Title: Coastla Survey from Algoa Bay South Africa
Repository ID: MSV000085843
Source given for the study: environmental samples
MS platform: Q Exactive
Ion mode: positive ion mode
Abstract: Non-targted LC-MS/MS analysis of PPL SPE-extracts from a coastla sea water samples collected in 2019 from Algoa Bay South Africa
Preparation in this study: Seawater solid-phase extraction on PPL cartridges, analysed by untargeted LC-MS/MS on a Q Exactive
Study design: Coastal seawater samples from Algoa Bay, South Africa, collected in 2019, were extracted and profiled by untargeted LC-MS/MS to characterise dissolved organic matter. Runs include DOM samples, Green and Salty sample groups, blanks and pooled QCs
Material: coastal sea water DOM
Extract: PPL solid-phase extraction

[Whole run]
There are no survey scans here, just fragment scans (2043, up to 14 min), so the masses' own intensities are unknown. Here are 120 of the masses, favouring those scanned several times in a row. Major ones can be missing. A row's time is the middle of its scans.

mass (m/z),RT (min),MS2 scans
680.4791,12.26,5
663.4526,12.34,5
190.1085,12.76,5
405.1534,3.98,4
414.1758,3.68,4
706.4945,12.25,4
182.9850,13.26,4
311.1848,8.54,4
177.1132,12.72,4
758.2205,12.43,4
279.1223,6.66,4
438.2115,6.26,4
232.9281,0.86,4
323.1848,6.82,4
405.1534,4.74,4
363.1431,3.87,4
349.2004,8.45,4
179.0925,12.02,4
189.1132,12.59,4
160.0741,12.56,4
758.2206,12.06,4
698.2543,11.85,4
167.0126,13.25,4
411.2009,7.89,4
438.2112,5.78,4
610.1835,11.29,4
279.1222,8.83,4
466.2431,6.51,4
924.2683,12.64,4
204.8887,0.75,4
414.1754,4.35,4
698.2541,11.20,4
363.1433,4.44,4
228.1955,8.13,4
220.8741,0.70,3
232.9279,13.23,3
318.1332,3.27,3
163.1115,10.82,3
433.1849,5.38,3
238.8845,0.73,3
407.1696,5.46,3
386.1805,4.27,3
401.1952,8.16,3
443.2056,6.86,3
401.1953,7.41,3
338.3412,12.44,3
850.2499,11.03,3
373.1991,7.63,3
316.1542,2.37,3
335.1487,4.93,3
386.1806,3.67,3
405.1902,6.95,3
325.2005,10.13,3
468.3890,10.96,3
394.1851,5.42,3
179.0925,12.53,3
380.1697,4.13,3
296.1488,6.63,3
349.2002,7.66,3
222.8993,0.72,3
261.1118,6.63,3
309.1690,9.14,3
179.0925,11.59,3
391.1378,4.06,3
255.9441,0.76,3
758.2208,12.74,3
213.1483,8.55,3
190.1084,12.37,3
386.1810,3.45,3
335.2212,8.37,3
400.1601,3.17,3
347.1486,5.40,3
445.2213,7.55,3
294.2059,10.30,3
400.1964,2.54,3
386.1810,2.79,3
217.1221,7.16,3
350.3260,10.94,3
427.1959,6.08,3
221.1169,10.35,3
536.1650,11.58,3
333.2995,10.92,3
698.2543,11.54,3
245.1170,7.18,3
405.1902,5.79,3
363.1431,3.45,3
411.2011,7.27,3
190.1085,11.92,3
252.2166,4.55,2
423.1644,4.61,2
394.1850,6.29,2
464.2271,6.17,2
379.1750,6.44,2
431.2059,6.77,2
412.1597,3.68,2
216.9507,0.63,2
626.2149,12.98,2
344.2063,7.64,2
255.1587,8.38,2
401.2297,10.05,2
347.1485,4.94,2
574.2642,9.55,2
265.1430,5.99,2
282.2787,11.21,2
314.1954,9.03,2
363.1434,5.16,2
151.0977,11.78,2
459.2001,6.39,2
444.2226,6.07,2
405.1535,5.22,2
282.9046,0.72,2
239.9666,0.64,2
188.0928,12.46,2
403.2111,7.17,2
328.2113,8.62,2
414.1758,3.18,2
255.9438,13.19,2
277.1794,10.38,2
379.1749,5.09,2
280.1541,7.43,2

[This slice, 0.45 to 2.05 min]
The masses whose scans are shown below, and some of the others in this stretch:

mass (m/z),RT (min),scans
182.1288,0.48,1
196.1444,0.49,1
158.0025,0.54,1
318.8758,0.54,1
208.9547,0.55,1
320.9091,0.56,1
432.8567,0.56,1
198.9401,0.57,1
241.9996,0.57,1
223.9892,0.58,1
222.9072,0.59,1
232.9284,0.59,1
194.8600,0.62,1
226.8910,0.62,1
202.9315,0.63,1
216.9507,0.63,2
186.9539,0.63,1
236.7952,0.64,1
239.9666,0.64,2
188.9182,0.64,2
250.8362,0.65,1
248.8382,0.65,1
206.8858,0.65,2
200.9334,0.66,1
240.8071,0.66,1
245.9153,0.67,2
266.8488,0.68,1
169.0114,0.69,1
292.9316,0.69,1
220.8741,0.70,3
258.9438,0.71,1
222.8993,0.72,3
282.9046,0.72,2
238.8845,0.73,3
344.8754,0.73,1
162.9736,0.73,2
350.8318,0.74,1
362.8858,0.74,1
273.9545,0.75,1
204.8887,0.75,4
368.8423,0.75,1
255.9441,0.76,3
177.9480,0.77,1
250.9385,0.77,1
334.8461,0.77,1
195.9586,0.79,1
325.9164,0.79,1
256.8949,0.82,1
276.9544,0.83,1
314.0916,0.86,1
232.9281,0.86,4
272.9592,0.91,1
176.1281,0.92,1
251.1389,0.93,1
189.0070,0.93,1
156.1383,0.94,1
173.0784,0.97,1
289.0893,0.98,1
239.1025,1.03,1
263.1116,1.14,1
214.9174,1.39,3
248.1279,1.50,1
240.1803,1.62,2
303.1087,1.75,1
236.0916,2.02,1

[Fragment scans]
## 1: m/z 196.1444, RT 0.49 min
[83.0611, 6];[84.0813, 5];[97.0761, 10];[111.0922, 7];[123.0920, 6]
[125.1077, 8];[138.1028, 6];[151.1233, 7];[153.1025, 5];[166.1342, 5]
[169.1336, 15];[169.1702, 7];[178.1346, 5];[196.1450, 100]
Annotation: Tentative composition C10H18N3O+.
Fragment ions:
  m/z 196.1450 C10H18N3O+ precursor
  m/z 178.1346 C10H16N3+ (loss of H2O)
  m/z 169.1336 C9H17N2O+ (loss of HCN)
  m/z 166.1342 C9H16N3+ (loss of CH2O)
  m/z 153.1025 C8H13N2O+ (loss of C2H5N)
  m/z 151.1233 C9H15N2+ (loss of CH3NO)
  m/z 138.1028 C7H12N3+ (loss of C3H6O)
  m/z 125.1077 C7H13N2+ (loss of C3H5NO)
  m/z 123.0920 C7H11N2+ (loss of C3H7NO)
  m/z 111.0922 C6H11N2+ (loss of C4H7NO)
  m/z 97.0761 C5H9N2+ (loss of C5H9NO)
  m/z 84.0813 C5H10N+
  m/z 83.0611 C4H7N2+

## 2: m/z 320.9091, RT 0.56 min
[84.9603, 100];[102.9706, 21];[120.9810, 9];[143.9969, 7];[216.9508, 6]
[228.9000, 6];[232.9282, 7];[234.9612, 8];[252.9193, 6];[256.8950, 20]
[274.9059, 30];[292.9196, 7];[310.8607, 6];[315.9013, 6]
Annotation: Likely inorganic or metal-containing ion.

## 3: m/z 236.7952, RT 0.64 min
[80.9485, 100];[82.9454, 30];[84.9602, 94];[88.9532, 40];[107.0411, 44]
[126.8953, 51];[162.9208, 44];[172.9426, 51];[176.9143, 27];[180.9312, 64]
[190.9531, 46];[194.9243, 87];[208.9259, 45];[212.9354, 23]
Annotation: Likely inorganic or metal-containing ion.

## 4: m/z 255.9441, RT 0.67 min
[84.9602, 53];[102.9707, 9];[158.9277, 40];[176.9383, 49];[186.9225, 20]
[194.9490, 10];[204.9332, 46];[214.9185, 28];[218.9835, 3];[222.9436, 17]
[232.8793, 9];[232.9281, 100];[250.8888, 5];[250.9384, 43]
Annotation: Likely inorganic or metal-containing ion.

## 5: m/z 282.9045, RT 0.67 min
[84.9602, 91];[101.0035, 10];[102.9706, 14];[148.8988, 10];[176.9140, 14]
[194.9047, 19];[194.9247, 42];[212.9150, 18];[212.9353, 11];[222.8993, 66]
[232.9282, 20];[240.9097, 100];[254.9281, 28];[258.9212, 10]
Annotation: Likely inorganic or metal-containing ion.

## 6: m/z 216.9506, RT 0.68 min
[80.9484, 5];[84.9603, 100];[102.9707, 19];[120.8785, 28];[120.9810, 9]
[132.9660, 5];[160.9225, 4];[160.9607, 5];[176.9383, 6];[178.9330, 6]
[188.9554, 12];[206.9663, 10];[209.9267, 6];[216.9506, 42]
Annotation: Likely inorganic or metal-containing ion.

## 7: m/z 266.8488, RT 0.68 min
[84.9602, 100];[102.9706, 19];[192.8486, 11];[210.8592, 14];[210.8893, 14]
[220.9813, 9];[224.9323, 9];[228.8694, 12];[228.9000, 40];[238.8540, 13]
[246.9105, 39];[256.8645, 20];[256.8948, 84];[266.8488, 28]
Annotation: Likely inorganic or metal-containing ion.

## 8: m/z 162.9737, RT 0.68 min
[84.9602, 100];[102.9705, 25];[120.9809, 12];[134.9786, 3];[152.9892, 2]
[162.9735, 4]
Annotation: Likely inorganic or metal-containing ion.

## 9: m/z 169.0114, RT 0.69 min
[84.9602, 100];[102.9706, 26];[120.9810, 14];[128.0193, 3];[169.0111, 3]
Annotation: Likely inorganic or metal-containing ion.

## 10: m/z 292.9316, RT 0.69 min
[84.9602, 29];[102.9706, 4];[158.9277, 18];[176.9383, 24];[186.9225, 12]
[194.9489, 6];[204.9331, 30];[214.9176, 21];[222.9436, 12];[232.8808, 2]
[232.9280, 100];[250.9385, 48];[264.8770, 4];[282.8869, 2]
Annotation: Likely inorganic or metal-containing ion.

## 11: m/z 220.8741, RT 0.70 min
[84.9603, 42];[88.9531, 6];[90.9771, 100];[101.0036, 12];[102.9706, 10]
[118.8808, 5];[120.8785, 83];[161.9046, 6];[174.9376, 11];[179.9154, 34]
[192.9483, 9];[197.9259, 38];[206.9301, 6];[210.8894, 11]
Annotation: Likely inorganic or metal-containing ion.

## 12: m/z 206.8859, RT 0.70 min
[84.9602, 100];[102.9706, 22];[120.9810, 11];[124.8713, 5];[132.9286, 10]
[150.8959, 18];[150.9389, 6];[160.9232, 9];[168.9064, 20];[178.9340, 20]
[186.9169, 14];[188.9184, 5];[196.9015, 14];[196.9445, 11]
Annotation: Likely inorganic or metal-containing ion.

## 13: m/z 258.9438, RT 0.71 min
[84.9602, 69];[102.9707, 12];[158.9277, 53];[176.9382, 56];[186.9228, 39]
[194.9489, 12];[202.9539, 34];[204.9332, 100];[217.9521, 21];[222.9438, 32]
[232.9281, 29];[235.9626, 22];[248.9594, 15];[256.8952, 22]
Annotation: Likely inorganic or metal-containing ion.

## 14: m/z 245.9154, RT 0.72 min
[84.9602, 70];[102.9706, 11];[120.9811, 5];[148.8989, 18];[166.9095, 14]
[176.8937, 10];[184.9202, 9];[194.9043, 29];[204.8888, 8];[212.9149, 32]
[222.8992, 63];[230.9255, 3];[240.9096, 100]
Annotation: Likely inorganic or metal-containing ion.

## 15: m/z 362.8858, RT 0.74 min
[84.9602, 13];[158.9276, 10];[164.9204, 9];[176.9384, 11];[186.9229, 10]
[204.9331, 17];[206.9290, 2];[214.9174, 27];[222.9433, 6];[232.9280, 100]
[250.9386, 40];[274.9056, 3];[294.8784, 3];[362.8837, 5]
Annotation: Likely inorganic or metal-containing ion.

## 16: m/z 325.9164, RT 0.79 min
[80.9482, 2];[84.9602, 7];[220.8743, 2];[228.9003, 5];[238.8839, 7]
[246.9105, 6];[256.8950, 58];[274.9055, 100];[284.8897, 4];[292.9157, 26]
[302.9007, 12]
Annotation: Likely inorganic or metal-containing ion.

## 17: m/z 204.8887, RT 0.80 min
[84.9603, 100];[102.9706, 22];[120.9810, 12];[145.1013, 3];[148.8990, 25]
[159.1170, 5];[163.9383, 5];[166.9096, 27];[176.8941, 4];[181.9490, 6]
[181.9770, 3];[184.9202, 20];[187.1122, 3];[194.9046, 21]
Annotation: Likely inorganic or metal-containing ion.

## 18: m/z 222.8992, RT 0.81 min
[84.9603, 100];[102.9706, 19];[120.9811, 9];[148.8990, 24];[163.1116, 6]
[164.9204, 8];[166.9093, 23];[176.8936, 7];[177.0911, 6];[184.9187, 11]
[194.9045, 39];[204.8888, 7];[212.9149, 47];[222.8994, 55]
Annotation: Likely inorganic or metal-containing ion.

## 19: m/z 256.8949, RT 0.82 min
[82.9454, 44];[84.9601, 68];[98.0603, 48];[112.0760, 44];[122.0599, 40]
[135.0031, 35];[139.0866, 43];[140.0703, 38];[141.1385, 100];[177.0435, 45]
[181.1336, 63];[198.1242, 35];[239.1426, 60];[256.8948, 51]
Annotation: Likely inorganic or metal-containing ion. This scan alone may not settle the call.

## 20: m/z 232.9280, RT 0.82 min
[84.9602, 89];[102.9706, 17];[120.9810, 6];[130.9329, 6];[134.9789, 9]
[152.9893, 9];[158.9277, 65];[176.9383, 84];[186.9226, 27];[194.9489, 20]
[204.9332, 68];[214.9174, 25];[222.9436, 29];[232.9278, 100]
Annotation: Likely inorganic or metal-containing ion.

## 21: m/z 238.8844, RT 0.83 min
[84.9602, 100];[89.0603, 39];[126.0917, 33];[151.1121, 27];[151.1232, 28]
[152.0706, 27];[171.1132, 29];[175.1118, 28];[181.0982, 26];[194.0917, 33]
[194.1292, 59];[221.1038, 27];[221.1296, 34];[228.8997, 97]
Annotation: Likely inorganic or metal-containing ion. This scan alone may not settle the call.

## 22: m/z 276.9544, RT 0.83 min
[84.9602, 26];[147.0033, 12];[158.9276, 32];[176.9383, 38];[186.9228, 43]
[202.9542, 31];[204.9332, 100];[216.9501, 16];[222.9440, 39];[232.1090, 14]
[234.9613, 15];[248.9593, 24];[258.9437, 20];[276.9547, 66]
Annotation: Likely inorganic or metal-containing ion.

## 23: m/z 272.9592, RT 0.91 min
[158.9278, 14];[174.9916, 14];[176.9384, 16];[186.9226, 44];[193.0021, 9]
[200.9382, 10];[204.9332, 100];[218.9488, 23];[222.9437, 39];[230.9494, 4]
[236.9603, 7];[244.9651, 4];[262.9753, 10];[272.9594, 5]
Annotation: Likely inorganic or metal-containing ion.

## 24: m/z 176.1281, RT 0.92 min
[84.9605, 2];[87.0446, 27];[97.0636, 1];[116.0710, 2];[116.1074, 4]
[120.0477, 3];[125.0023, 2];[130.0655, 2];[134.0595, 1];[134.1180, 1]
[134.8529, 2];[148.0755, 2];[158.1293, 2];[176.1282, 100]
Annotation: Likely formula C8H17NO3 ([M+H]+, ion C8H18NO3+).
Fragment ions:
  m/z 176.1282 C8H18NO3+ precursor
  m/z 134.1180 C6H16NO2+ (loss of C2H2O)
  m/z 116.1074 C6H14NO+ (loss of C2H4O2)
  m/z 116.0710 C5H10NO2+ (loss of C3H8O)
  m/z 87.0446 C4H7O2+ (loss of C4H11NO)

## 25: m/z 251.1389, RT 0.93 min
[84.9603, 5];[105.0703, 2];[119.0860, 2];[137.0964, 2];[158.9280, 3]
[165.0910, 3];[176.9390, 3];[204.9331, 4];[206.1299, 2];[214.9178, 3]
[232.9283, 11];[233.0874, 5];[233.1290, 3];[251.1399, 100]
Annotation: Tentative composition C13H19N2O3+.

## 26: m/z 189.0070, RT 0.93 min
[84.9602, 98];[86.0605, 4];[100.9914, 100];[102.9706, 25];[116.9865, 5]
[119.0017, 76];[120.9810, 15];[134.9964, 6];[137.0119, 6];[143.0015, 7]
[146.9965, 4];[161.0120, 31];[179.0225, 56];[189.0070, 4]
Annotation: Reads as calcium adduct ion (CaC5H9O5+).

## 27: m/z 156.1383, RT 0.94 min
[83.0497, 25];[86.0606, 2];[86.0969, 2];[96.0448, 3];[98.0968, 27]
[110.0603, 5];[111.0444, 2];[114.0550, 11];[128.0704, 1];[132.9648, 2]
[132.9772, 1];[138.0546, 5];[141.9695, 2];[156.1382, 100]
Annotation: Likely formula C9H17NO ([M+H]+, ion C9H18NO+).
Fragment ions:
  m/z 156.1382 C9H18NO+ precursor
  m/z 98.0968 C6H12N+ (loss of C3H6O)
  m/z 86.0969 C5H12N+ (loss of C4H6O)
  m/z 86.0606 C4H8NO+ (loss of C5H10)
  m/z 83.0497 C5H7O+ (loss of C4H11N)

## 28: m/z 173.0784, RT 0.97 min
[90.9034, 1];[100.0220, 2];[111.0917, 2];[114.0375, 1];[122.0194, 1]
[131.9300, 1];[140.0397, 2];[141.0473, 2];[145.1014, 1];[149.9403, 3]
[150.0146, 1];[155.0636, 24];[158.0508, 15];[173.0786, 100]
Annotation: Tentative composition C6H14NaO4+. The call may need more than this one scan.

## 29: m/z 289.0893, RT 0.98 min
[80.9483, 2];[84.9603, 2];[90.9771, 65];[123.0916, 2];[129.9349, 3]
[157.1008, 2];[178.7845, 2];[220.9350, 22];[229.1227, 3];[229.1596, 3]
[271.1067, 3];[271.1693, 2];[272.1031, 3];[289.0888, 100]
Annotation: Tentative composition C10H18NaO8+. The call may need more than this one scan.

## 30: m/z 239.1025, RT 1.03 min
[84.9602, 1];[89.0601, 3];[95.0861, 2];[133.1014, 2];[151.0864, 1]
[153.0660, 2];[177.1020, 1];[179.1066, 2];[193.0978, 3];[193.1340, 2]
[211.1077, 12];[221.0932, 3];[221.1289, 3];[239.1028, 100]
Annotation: Tentative composition C11H15N2O4+.
Fragment ions:
  m/z 239.1028 C11H15N2O4+ precursor
  m/z 221.0932 C11H13N2O3+ (loss of H2O)
  m/z 211.1077 C10H15N2O3+ (loss of CO)
  m/z 193.0978 C10H13N2O2+ (loss of CH2O2)
  m/z 177.1020 C10H13N2O+ (loss of CH2O3)
  m/z 153.0660 C7H9N2O2+ (loss of C4H6O2)
  m/z 151.0864 C8H11N2O+ (loss of C3H4O3)
  m/z 95.0861 C7H11+
  m/z 89.0601 C4H9O2+

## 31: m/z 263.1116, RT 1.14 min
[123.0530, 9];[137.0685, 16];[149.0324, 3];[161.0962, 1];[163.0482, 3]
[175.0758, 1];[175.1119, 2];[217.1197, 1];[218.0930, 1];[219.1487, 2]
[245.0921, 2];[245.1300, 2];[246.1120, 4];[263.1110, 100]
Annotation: Tentative composition C10H16N4NaO3+. This ion alone may not settle the call.
Fragment ions:
  m/z 263.1110 C10H16N4NaO3+ precursor
  m/z 163.0482 C6H8N2NaO2+
  m/z 149.0324 C5H6N2NaO2+
  m/z 137.0685 C5H10N2NaO+
  m/z 123.0530 C4H8N2NaO+

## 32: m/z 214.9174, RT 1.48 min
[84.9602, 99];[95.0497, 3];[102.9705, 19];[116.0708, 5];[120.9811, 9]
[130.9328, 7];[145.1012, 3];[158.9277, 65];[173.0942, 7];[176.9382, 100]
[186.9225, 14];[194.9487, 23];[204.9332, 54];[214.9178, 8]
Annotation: Likely inorganic or metal-containing ion.

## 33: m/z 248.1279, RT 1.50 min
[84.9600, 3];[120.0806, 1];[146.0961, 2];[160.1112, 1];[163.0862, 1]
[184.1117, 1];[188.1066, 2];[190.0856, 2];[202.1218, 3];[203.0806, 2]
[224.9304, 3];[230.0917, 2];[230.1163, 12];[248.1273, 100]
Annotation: Composition C14H18NO3+; not identified further.

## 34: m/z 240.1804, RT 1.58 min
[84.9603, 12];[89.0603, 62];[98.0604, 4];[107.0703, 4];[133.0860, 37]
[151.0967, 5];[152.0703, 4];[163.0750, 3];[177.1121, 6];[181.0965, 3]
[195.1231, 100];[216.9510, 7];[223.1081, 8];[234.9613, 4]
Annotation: [M+NH4]+ of C10H22O5, probably 3,6,9,12-Tetraoxatetradecan-1-ol, CCOCCOCCOCCOCCO. Class: Organooxygen compounds.
Fragment ions:
  m/z 195.1231 C8H19O5+ (loss of C2H7N)
  m/z 177.1121 C8H17O4+
  m/z 151.0967 C6H15O4+ (loss of C4H11NO)
  m/z 89.0603 C4H9O2+
Chance of each structure for C10H22O5 [M+NH4]+:
  3,6,9,12-Tetraoxatetradecan-1-ol, CCOCCOCCOCCOCCO (0.71)
  something else (0.29)

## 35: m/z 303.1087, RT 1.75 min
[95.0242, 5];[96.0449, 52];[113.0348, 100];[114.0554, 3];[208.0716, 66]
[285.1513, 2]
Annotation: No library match. Formula candidates: C14H15N4O4+ 0.86. If right, neutral C14H14N4O4, [M+H]+. If C14H15N4O4+: assigned ions: 208.0716 C9H10N3O3+, 113.0348 C4H5N2O2+, 96.0449 C5H6NO+, 95.0242 C4H3N2O+.

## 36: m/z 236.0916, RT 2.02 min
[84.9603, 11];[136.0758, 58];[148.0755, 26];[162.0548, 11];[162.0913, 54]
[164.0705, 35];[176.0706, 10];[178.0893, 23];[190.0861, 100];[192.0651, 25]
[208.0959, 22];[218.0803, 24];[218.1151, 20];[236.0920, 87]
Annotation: Likely formula C12H13NO4 ([M+H]+, ion C12H14NO4+).
Fragment ions:
  m/z 236.0920 C12H14NO4+ precursor
  m/z 192.0651 C10H10NO3+ (loss of C2H4O)
  m/z 190.0861 C11H12NO2+ (loss of CH2O2)
  m/z 176.0706 C10H10NO2+ (loss of C2H4O2)
  m/z 164.0705 C9H10NO2+ (loss of C3H4O2)
  m/z 162.0913 C10H12NO+ (loss of C2H2O3)
  m/z 162.0548 C9H8NO2+ (loss of C3H6O2)
  m/z 148.0755 C9H10NO+ (loss of C3H4O3)
  m/z 136.0758 C8H10NO+
Chance of each structure for C12H13NO4 [M+H]+:
  4-(4-methoxy-2-methylanilino)-4-oxobut-2-enoic acid, COc1ccc(NC(=O)C=CC(=O)O)c(C)c1 (0.29)
  something else (0.71)

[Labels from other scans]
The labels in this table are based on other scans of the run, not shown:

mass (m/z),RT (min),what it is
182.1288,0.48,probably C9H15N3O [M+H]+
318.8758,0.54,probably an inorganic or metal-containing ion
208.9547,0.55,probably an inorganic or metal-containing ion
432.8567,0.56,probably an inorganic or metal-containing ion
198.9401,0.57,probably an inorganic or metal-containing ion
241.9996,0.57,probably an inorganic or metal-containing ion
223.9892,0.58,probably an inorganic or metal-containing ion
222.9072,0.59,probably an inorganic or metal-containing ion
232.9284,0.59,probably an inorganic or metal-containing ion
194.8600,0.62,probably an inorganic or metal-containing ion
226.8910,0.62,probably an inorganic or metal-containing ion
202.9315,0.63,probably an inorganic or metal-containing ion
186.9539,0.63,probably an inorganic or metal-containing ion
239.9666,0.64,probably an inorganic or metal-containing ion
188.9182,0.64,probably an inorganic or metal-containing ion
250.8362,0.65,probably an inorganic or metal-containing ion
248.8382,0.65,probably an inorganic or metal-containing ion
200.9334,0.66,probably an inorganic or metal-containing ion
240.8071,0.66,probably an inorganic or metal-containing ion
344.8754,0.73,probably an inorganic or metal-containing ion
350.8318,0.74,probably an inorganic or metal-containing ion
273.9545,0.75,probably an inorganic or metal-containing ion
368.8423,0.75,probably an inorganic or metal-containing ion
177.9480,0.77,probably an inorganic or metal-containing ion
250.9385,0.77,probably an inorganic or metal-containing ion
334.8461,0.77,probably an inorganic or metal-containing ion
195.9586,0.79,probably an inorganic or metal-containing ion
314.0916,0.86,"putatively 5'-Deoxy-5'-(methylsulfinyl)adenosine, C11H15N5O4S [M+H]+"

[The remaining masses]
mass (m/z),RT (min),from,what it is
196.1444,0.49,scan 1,tentatively C10H18N3O+
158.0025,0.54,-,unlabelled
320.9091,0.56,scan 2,probably an inorganic or metal-containing ion
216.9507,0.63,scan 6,probably an inorganic or metal-containing ion
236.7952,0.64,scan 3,probably an inorganic or metal-containing ion
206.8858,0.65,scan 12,probably an inorganic or metal-containing ion
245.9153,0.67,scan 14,probably an inorganic or metal-containing ion
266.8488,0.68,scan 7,probably an inorganic or metal-containing ion
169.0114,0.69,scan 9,probably an inorganic or metal-containing ion
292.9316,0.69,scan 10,probably an inorganic or metal-containing ion
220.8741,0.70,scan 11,probably an inorganic or metal-containing ion
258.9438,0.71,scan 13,probably an inorganic or metal-containing ion
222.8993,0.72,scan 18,probably an inorganic or metal-containing ion
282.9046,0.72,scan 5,probably an inorganic or metal-containing ion
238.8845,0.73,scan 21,probably an inorganic or metal-containing ion
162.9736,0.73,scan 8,probably an inorganic or metal-containing ion
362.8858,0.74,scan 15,probably an inorganic or metal-containing ion
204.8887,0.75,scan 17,probably an inorganic or metal-containing ion
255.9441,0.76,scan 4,probably an inorganic or metal-containing ion
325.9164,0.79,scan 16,probably an inorganic or metal-containing ion
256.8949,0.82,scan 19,probably an inorganic or metal-containing ion
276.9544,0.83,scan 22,probably an inorganic or metal-containing ion
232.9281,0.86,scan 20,probably an inorganic or metal-containing ion
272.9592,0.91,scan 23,probably an inorganic or metal-containing ion
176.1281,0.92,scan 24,probably C8H17NO3 [M+H]+
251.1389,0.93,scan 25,tentatively C13H19N2O3+
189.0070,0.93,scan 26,probably a calcium adduct ion
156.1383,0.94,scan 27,probably C9H17NO [M+H]+
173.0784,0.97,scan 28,tentatively C6H14NaO4+
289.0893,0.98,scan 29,tentatively C10H18NaO8+
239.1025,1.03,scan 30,tentatively C11H15N2O4+
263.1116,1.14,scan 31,tentatively C10H16N4NaO3+
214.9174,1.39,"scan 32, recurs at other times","probably an inorganic or metal-containing ion (perhaps background, or a peak's tail)"
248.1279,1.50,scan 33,probably C14H18NO3+
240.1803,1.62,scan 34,"likely 3,6,9,12-Tetraoxatetradecan-1-ol, C10H22O5 [M+NH4]+, usually a lab contaminant"
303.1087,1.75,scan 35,unlabelled
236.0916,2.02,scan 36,probably C12H13NO4 [M+H]+